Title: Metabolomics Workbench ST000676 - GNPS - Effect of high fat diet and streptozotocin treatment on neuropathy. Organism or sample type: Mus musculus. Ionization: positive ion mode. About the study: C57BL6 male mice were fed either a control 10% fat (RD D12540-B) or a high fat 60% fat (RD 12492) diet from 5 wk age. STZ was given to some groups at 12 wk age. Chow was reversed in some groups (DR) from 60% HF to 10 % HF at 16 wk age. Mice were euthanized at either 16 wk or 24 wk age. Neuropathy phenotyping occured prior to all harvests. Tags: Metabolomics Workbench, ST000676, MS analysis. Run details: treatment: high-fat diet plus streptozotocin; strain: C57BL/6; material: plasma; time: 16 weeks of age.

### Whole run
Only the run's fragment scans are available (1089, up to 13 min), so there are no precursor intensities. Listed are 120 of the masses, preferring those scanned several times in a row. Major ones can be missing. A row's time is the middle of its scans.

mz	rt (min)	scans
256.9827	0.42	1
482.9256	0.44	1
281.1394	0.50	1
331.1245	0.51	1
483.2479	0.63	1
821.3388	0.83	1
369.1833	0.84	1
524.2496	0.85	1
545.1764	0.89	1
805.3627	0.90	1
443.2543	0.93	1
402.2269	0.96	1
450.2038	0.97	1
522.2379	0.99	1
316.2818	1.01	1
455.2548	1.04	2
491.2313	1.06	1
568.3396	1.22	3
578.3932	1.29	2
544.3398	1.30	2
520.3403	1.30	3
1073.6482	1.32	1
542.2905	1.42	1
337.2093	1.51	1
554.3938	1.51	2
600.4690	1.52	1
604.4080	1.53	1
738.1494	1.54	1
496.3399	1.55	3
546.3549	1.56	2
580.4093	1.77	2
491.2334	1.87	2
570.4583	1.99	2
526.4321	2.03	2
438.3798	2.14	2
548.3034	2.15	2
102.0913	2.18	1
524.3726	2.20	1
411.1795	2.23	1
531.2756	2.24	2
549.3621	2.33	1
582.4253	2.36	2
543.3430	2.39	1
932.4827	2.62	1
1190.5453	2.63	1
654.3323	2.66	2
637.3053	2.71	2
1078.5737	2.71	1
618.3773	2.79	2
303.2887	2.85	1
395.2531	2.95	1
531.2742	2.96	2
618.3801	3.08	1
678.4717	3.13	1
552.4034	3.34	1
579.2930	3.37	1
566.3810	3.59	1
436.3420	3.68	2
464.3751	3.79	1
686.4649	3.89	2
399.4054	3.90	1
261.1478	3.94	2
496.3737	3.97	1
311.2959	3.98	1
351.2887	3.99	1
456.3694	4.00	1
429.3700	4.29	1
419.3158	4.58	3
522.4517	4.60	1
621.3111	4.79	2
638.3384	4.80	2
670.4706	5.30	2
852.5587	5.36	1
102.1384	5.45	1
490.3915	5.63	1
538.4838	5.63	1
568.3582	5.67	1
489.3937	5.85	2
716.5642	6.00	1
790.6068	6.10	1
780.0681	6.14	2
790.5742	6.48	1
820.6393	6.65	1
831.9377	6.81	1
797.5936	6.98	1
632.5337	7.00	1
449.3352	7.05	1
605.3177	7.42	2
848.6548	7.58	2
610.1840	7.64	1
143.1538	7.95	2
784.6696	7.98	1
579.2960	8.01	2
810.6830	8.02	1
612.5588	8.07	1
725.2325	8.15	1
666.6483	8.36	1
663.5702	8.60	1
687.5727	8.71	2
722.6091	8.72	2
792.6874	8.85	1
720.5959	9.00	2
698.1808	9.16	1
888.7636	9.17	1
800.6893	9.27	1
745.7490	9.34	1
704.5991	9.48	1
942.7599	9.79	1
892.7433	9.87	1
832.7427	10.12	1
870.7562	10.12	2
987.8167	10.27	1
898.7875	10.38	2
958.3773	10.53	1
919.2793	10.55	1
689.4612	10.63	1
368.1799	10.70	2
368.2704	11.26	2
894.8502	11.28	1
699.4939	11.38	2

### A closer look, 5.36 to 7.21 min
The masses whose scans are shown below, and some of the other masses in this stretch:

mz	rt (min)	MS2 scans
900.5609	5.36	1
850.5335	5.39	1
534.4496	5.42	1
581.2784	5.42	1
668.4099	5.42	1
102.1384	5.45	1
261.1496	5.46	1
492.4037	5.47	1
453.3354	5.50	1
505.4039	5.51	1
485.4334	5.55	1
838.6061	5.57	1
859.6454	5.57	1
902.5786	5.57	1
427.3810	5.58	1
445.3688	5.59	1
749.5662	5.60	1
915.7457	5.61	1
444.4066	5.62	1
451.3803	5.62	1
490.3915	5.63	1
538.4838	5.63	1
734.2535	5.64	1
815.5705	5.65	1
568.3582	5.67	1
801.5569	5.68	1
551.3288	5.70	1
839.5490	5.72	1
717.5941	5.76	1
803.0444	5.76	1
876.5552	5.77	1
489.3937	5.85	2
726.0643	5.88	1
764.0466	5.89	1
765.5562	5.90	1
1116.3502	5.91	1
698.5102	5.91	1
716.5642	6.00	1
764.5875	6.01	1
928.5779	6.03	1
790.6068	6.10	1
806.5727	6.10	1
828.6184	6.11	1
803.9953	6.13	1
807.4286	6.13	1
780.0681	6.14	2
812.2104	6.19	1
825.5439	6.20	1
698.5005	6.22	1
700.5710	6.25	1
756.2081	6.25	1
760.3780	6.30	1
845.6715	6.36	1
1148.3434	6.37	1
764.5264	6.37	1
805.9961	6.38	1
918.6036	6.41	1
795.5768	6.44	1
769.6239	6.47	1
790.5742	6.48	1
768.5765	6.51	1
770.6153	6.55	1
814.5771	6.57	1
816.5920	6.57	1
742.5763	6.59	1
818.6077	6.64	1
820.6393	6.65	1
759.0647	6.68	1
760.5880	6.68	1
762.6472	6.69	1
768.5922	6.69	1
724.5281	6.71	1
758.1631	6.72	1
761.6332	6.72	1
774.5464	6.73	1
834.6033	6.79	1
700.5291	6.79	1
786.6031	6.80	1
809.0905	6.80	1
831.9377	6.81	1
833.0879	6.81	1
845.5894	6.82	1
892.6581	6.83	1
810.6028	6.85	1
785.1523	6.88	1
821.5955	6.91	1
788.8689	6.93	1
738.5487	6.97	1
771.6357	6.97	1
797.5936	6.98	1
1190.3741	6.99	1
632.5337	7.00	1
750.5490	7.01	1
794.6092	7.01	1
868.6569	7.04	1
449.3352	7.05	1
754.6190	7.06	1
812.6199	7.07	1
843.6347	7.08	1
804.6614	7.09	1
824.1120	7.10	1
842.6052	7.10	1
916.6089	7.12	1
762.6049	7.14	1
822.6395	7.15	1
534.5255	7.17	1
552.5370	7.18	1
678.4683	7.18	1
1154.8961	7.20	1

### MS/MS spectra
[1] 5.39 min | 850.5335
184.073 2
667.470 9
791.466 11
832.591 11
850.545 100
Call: C48H78NNaO8P+; most likely C48H78NO8P as [M+Na]+. No structure assigned.
Peak formulas, by exact mass: 791.466 C45H69NaO8P+; 850.545 C48H78NNaO8P+ (precursor)

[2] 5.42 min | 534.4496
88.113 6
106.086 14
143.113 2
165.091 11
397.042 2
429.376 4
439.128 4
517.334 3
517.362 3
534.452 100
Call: By mass alone: 106.086 C4H12NO2+, 88.113 C5H14N+. Formula: undetermined. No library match.

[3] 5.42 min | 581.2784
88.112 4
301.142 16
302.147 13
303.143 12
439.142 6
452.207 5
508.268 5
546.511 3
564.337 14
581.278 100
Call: By mass alone: 88.112 C5H14N+. Formula: undetermined. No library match.

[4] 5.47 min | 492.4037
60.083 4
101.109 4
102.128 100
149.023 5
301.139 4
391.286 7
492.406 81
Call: Ion formula probably C30H54NO4+. A better scan would help confirm this.
Peak formulas, by exact mass: 102.128 C6H16N+; 149.023 C8H5O3+; 391.286 C24H39O4+; 492.406 C30H54NO4+ (precursor)

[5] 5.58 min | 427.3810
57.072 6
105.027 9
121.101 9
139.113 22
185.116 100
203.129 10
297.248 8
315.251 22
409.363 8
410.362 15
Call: C26H51O4+; most likely C26H50O4 as [M+H]+. No structure assigned. Likely class: Fatty Acyls.
Peak formulas, by exact mass: 121.101 C9H13+; 139.113 C9H15O+; 185.116 C10H17O3+; 203.129 C10H19O4+; 315.251 C18H35O4+
Ranked candidates for C26H50O4 [M+H]+: Dioctyl sebacate, CCCCCCCCOC(=O)CCCCCCCCC(=O)OCCCCCCCC, p=0.23; bis (2ethylhexyl) sebacate, CCCCC(CC)COC(=O)CCCCCCCCC(=O)OCC(CC)CCCC, p=0.11; not listed, p=0.66

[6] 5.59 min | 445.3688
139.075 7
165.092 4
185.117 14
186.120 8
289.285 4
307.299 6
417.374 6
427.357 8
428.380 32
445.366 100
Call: Ion formula probably C29H49O3+. A better scan would help confirm this.
Peak formulas, by exact mass: 139.075 C8H11O2+; 165.092 C10H13O2+; 185.117 C10H17O3+; 307.299 C21H39O+; 417.374 C28H49O2+; 427.357 C29H47O2+; 445.366 C29H49O3+ (precursor)

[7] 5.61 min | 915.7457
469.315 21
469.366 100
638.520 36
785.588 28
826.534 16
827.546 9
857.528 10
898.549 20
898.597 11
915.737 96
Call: Ion formula probably C58H100NaO6+. A better scan would help confirm this.

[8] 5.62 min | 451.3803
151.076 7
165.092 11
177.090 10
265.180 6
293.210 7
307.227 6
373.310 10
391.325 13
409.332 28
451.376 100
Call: Losses from the precursor: C3H6 to 409.332. Formula: undetermined. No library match.

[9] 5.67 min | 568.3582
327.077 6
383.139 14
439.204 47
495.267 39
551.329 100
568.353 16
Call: C34H51NO4P+; most likely C34H47O4P as [M+NH4]+. No structure assigned.
Peak formulas, by exact mass: 327.077 C18H16O4P+; 383.139 C22H24O4P+; 439.204 C26H32O4P+; 495.267 C30H40O4P+; 551.329 C34H48O4P+; 568.353 C34H51NO4P+ (precursor)
Ranked candidates for C34H47O4P [M+NH4]+: bis(2,4-ditert-butylphenyl) phenyl phosphate, CC(C)(C)c1ccc(OP(=O)(Oc2ccccc2)Oc2ccc(C(C)(C)C)cc2C(C)(C)C)c(C(C)(C)C)c1, p=0.22; CC(C)(C)c1ccc(OP(=O)(Oc2ccc(C(C)(C)C)cc2)Oc2ccc(C(C)(C)C)cc2C(C)(C)C)cc1 (in silico), p=0.12; not listed, p=0.66

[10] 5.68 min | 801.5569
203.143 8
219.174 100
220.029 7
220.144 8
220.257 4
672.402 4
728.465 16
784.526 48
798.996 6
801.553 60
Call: Tentatively Irganox 3114, CC(C)(C)c1cc(Cn2c(=O)n(Cc3cc(C(C)(C)C)c(O)c(C(C)(C)C)c3)c(=O)n(Cc3cc(C(C)(C)C)c(O)c(C(C)(C)C)c3)c2=O)cc(C(C)(C)C)c1O (C48H69N3O6, [M+NH4]+).
Peak formulas, by exact mass: 203.143 C14H19O+; 219.174 C15H23O+; 220.144 C12H18N3O+; 672.402 C40H54N3O6+; 728.465 C44H62N3O6+; 784.526 C48H70N3O6+; 801.553 C48H73N4O6+ (precursor)
Ranked candidates for C48H69N3O6 [M+NH4]+: Irganox 3114, CC(C)(C)c1cc(Cn2c(=O)n(Cc3cc(C(C)(C)C)c(O)c(C(C)(C)C)c3)c(=O)n(Cc3cc(C(C)(C)C)c(O)c(C(C)(C)C)c3)c2=O)cc(C(C)(C)C)c1O, p=0.66; not listed, p=0.34

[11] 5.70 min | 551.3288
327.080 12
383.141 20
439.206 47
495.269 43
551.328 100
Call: Elutes with scan 9, and the two masses fit one molecule, C34H47O4P, as [M+NH4]+ there and [M+H]+ here. Tentatively bis(2,4-ditert-butylphenyl) phenyl phosphate, CC(C)(C)c1ccc(OP(=O)(Oc2ccccc2)Oc2ccc(C(C)(C)C)cc2C(C)(C)C)c(C(C)(C)C)c1 (C34H47O4P, [M+H]+). Likely class: Organic phosphoric acids and derivatives.
Peak formulas, by exact mass: 327.080 C18H16O4P+; 383.141 C22H24O4P+; 439.206 C26H32O4P+; 495.269 C30H40O4P+; 551.328 C34H48O4P+ (precursor)
Ranked candidates for C34H47O4P [M+H]+: bis(2,4-ditert-butylphenyl) phenyl phosphate, CC(C)(C)c1ccc(OP(=O)(Oc2ccccc2)Oc2ccc(C(C)(C)C)cc2C(C)(C)C)c(C(C)(C)C)c1, p=0.55; not listed, p=0.45

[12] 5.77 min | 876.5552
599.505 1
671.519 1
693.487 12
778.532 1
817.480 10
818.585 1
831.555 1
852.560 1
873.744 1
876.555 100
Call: C50H80NNaO8P+; most likely C50H80NO8P as [M+Na]+. No structure assigned.
Peak formulas, by exact mass: 817.480 C47H71NaO8P+; 876.555 C50H80NNaO8P+ (precursor)

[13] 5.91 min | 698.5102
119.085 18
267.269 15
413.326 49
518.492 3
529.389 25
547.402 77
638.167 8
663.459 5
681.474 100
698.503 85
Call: Candidate ion formulas, none certain: C37H74NNaO7P+ 0.37. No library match.

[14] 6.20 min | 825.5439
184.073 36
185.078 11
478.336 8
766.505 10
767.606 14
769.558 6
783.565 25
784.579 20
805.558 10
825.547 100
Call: Ion formula probably C44H78N2O10P+. A better scan would help confirm this.

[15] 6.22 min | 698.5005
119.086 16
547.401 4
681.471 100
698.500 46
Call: Ion formula probably C42H68NO7+.
Peak formulas, by exact mass: 119.086 C9H11+; 681.471 C42H65O7+; 698.500 C42H68NO7+ (precursor)
Ranked candidates for C42H64O7 [M+NH4]+: CCCCCCCCCCCCCCCCCC(=O)OCC(O)C1OC(c2ccc(C)c(C)c2)OC2COC(c3ccc(C)c(C)c3)OC21, p=0.14; not listed, p=0.86

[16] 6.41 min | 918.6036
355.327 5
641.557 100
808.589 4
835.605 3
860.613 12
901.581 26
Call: Formula only (level 4): ion C48H89NO13P+; adduct uncertain.
Peak formulas, by exact mass: 901.581 C48H86O13P+

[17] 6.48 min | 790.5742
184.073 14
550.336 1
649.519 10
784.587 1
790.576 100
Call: Probably PC O-38:7, C46H80NO7P, as [M+H]+.
Peak formulas, by exact mass: 184.073 C5H15NO4P+; 790.576 C46H81NO7P+ (precursor)

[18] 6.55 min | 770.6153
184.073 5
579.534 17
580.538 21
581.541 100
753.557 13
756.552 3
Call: Ion formula probably C41H86N3NaO6P+. This ion alone may not settle the call.

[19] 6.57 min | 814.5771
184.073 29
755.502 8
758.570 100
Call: Ion formula probably C46H82NNaO7P+. This ion alone may not settle the call.

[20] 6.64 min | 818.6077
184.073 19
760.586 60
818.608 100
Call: Ion formula probably C48H85NO7P+. A better scan would help confirm this.

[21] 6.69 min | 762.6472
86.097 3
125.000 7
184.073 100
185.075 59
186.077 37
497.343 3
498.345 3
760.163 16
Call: Ion formula probably C42H89N3O6P+. This ion alone may not settle the call.

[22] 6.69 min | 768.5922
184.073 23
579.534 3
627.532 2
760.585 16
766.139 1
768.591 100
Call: Lipid: PC O-36:4 (C44H82NO7P, [M+H]+). Only the total of carbons and double bonds is known.
Peak formulas, by exact mass: 184.073 C5H15NO4P+; 579.534 C37H71O4+; 627.532 C41H71O4+; 768.591 C44H83NO7P+ (precursor)

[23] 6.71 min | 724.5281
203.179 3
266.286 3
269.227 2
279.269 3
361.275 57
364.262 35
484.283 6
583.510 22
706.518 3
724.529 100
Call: A weak lead: PE O-36:5, C41H74NO7P, [M+H]+.
Peak formulas, by exact mass: 203.179 C15H23+; 266.286 C18H36N+; 279.269 C19H35O+; 361.275 C23H37O3+; 484.283 C25H43NO6P+; 583.510 C39H67O3+; 706.518 C41H73NO6P+; 724.529 C41H75NO7P+ (precursor)

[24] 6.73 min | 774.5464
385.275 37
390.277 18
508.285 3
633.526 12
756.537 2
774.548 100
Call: C45H77NO7P+; most likely C45H76NO7P as [M+H]+. No structure assigned. Likely class: Glycerophospholipids.
Peak formulas, by exact mass: 385.275 C25H37O3+; 508.285 C27H43NO6P+; 633.526 C43H69O3+; 756.537 C45H75NO6P+; 774.548 C45H77NO7P+ (precursor)

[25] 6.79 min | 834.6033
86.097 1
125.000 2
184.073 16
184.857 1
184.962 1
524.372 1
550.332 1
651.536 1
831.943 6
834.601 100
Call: PC 40:6, C48H84NO8P, [M+H]+; phosphatidylcholine by its class-specific fragments.
Peak formulas, by exact mass: 86.097 C5H12N+; 125.000 C2H6O4P+; 184.073 C5H15NO4P+; 550.332 C30H49NO6P+; 834.601 C48H85NO8P+ (precursor)

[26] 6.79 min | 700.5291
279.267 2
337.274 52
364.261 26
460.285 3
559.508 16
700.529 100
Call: A weak lead: PE O-34:3, C39H74NO7P, [M+H]+.
Peak formulas, by exact mass: 279.267 C19H35O+; 337.274 C21H37O3+; 460.285 C23H43NO6P+; 559.508 C37H67O3+; 700.529 C39H75NO7P+ (precursor)

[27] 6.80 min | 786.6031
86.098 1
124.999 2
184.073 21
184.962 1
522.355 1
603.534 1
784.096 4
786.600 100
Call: Fragments are those of a phosphatidylcholine. Mass fits PC 36:2, C44H84NO8P, as [M+H]+.
Peak formulas, by exact mass: 124.999 C2H6O4P+; 184.073 C5H15NO4P+; 522.355 C26H53NO7P+; 786.600 C44H85NO8P+ (precursor)

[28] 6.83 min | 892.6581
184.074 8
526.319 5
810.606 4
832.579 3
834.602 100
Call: Ion formula probably C48H94NO11S+. A better scan would help confirm this. Some main peaks are unassigned, so the spectrum may be mixed.

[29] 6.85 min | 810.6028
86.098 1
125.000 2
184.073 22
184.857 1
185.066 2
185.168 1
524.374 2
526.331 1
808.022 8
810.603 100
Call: Fragments are those of a phosphatidylcholine. Mass fits PC 38:4, C46H84NO8P, as [M+H]+. Sum composition; the individual chains are not resolved.
Peak formulas, by exact mass: 86.098 C5H12N+; 125.000 C2H6O4P+; 184.073 C5H15NO4P+; 524.374 C26H55NO7P+; 526.331 C28H49NO6P+; 810.603 C46H85NO8P+ (precursor)

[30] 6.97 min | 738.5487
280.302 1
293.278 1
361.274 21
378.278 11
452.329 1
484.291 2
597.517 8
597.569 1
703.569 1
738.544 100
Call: C42H77NO7P+; most likely C42H76NO7P as [M+H]+. No structure assigned.
Peak formulas, by exact mass: 280.302 C19H38N+; 361.274 C23H37O3+; 452.329 C26H47NO3P+; 738.544 C42H77NO7P+ (precursor)

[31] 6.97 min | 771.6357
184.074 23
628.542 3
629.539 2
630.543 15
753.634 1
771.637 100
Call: SM 39:2;O2, C44H87N2O6P, [M+H]+; sphingomyelin by its class-specific fragments. Sum composition; the individual chains are not resolved.
Peak formulas, by exact mass: 184.074 C5H15NO4P+; 628.542 C37H75NO4P+; 771.637 C44H88N2O6P+ (precursor)

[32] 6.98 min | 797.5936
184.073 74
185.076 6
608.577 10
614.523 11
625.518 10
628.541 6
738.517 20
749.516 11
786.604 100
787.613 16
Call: Ion formula probably C45H83NO8P+. What was isolated is the M+1 isotope of that ion.

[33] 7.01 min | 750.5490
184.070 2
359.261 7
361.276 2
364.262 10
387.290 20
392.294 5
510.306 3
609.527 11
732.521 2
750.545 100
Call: Composition C43H77NO7P+; not identified further.
Peak formulas, by exact mass: 387.290 C25H39O3+; 609.527 C41H69O3+; 750.545 C43H77NO7P+ (precursor)

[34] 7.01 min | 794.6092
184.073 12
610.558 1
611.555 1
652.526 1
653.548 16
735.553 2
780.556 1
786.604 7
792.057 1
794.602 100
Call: Lipid: PC O-38:5 (C46H84NO7P, [M+H]+).
Peak formulas, by exact mass: 184.073 C5H15NO4P+; 794.602 C46H85NO7P+ (precursor)

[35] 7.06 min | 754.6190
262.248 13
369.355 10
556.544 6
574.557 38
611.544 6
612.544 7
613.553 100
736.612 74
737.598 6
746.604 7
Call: Ion formula probably C44H84NO8+. A better scan would help confirm this.
Peak formulas, by exact mass: 556.544 C38H70NO+; 574.557 C38H72NO2+; 611.544 C41H71O3+; 613.553 C41H73O3+; 736.612 C44H82NO7+; 737.598 C44H81O8+

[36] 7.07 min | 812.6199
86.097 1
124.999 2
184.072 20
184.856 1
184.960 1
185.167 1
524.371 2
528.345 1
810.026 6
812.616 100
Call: PC 38:3, C46H86NO8P, [M+H]+; phosphatidylcholine by its class-specific fragments.
Peak formulas, by exact mass: 124.999 C2H6O4P+; 184.072 C5H15NO4P+; 524.371 C26H55NO7P+; 528.345 C28H51NO6P+; 812.616 C46H87NO8P+ (precursor)

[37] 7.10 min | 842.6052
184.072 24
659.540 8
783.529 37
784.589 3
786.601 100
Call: Ion formula probably C48H86NNaO7P+. This ion alone may not settle the call.

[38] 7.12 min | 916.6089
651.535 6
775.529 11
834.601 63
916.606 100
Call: Ion formula probably C50H88NNaO10P+. This ion alone may not settle the call.

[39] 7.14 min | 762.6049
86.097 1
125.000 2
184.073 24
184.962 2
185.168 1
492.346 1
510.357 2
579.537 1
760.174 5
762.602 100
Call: Lipid: PC 34:0 (C42H84NO8P, [M+H]+).
Peak formulas, by exact mass: 125.000 C2H6O4P+; 184.073 C5H15NO4P+; 492.346 C25H51NO6P+; 510.357 C25H53NO7P+; 762.602 C42H85NO8P+ (precursor)

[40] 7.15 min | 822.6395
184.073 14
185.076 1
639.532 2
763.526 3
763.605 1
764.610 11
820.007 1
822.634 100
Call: ether phosphatidylcholine; PC O-40:5; C48H88NO7P; [M+H]+. Sum composition; the individual chains are not resolved.
Peak formulas, by exact mass: 184.073 C5H15NO4P+; 763.605 C46H84O6P+; 822.634 C48H89NO7P+ (precursor)

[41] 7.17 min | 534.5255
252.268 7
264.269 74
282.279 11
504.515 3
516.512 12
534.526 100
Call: Composition C35H68NO2+; not identified further.
Peak formulas, by exact mass: 252.268 C17H34N+; 264.269 C18H34N+; 282.279 C18H36NO+; 504.515 C34H66NO+; 516.512 C35H66NO+; 534.526 C35H68NO2+ (precursor)

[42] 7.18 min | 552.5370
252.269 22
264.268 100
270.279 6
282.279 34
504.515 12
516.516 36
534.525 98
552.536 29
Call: Cer 18:1;O2/17:0, C35H69NO3, [M+H]+; ceramide by its class-specific fragments.
Peak formulas, by exact mass: 252.269 C17H34N+; 264.268 C18H34N+; 270.279 C17H36NO+; 282.279 C18H36NO+; 504.515 C34H66NO+; 516.516 C35H66NO+; 534.525 C35H68NO2+; 552.536 C35H70NO3+ (precursor)

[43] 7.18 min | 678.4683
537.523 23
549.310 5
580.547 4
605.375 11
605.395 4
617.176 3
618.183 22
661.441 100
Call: Formula only (level 4): C37H70NO4PS, [M+Na]+.
Peak formulas, by exact mass: 549.310 C29H51NaO4PS+; 605.375 C33H59NaO4PS+; 661.441 C37H67NaO4PS+

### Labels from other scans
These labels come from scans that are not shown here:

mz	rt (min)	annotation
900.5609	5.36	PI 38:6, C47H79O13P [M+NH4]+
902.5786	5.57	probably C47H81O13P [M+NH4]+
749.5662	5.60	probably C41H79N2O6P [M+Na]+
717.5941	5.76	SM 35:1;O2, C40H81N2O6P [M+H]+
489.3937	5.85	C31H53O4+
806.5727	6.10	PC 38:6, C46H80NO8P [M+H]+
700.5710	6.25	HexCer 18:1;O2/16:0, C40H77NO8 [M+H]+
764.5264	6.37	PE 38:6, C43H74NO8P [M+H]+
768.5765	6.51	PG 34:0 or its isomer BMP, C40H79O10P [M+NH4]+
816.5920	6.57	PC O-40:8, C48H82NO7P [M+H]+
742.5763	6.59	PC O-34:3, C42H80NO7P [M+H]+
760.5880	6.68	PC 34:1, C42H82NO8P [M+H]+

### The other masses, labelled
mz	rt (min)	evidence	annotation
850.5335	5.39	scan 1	probably C48H78NO8P [M+Na]+
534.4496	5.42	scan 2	unknown
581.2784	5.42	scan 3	unknown
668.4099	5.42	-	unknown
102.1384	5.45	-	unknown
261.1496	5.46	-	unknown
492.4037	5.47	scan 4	tentatively C30H54NO4+
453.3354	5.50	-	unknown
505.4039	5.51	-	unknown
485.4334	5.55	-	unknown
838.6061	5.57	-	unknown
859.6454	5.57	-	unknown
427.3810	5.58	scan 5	probably C26H50O4 [M+H]+
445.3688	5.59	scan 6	tentatively C29H49O3+
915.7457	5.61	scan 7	tentatively C58H100NaO6+
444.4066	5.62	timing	probably [M+NH4]+ of the molecule that gives 427.3810 (C26H50O4)
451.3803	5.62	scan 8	unknown
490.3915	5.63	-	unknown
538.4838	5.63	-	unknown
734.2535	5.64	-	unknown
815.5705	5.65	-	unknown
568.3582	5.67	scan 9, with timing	probably [M+NH4]+ of the molecule that gives 551.3288 (tentatively bis(2,4-ditert-butylphenyl) phenyl phosphate), usually a lab contaminant
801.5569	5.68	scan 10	tentatively Irganox 3114, C48H69N3O6 [M+NH4]+, usually a lab contaminant
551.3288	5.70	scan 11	tentatively bis(2,4-ditert-butylphenyl) phenyl phosphate, C34H47O4P [M+H]+, usually a lab contaminant
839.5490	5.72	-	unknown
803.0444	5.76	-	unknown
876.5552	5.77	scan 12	probably C50H80NO8P [M+Na]+
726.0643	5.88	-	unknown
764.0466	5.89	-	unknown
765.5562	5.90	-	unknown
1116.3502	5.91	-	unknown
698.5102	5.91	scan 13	unknown
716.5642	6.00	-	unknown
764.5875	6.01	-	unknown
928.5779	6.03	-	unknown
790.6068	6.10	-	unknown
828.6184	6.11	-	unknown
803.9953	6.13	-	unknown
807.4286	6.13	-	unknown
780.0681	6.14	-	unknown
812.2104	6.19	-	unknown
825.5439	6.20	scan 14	tentatively C44H78N2O10P+
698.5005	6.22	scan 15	tentatively C42H68NO7+
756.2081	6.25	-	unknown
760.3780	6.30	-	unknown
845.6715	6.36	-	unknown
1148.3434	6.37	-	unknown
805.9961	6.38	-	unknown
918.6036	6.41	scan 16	C48H89NO13P+
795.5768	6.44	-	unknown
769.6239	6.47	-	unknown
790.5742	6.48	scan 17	likely PC O-38:7, C46H80NO7P [M+H]+
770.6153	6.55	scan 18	tentatively C41H86N3NaO6P+
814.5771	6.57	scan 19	tentatively C46H82NNaO7P+
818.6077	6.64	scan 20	tentatively C48H85NO7P+
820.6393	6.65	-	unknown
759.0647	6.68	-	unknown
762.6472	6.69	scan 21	tentatively C42H89N3O6P+
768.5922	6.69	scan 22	PC O-36:4, C44H82NO7P [M+H]+
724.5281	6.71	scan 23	tentatively PE O-36:5, C41H74NO7P [M+H]+
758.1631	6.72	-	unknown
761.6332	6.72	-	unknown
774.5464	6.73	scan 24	probably C45H76NO7P [M+H]+
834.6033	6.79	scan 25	PC 40:6, C48H84NO8P [M+H]+
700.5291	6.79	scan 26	tentatively PE O-34:3, C39H74NO7P [M+H]+
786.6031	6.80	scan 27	PC 36:2, C44H84NO8P [M+H]+
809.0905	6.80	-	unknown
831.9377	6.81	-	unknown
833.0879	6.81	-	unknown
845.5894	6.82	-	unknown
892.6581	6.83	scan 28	tentatively C48H94NO11S+ (the spectrum may be mixed)
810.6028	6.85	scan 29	PC 38:4, C46H84NO8P [M+H]+
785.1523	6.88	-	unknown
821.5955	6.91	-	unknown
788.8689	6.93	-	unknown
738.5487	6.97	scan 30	probably C42H76NO7P [M+H]+
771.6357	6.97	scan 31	SM 39:2;O2, C44H87N2O6P [M+H]+
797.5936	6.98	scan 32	perhaps an isotope peak of C45H83NO8P+
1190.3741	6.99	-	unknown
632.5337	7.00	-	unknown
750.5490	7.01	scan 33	C43H77NO7P+
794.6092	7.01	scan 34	PC O-38:5, C46H84NO7P [M+H]+
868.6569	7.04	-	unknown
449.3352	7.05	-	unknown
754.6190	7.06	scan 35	tentatively C44H84NO8+
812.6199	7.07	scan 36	PC 38:3, C46H86NO8P [M+H]+
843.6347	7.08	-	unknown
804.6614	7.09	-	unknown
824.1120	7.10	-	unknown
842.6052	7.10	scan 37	tentatively C48H86NNaO7P+
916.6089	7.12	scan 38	tentatively C50H88NNaO10P+
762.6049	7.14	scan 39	PC 34:0, C42H84NO8P [M+H]+
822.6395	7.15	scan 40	PC O-40:5, C48H88NO7P [M+H]+
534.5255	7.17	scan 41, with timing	probably [M+H-H2O]+ of the molecule that gives 552.5370 (Cer 18:1;O2/17:0)
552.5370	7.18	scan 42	Cer 18:1;O2/17:0, C35H69NO3 [M+H]+
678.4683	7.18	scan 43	probably C37H70NO4PS [M+Na]+
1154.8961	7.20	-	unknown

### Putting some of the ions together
- At 5.58 min, 2 masses probably come from one molecule, C26H50O4: 427.3810 [M+H]+ and 444.4066 [M+NH4]+.
- At 5.70 min, 2 masses probably come from one molecule, tentatively bis(2,4-ditert-butylphenyl) phenyl phosphate (C34H47O4P), usually a lab contaminant: 551.3288 [M+H]+ and 568.3582 [M+NH4]+.
- At 7.18 min, 2 masses probably come from one molecule, Cer 18:1;O2/17:0 (C35H69NO3): 552.5370 [M+H]+ and 534.5255 [M+H-H2O]+.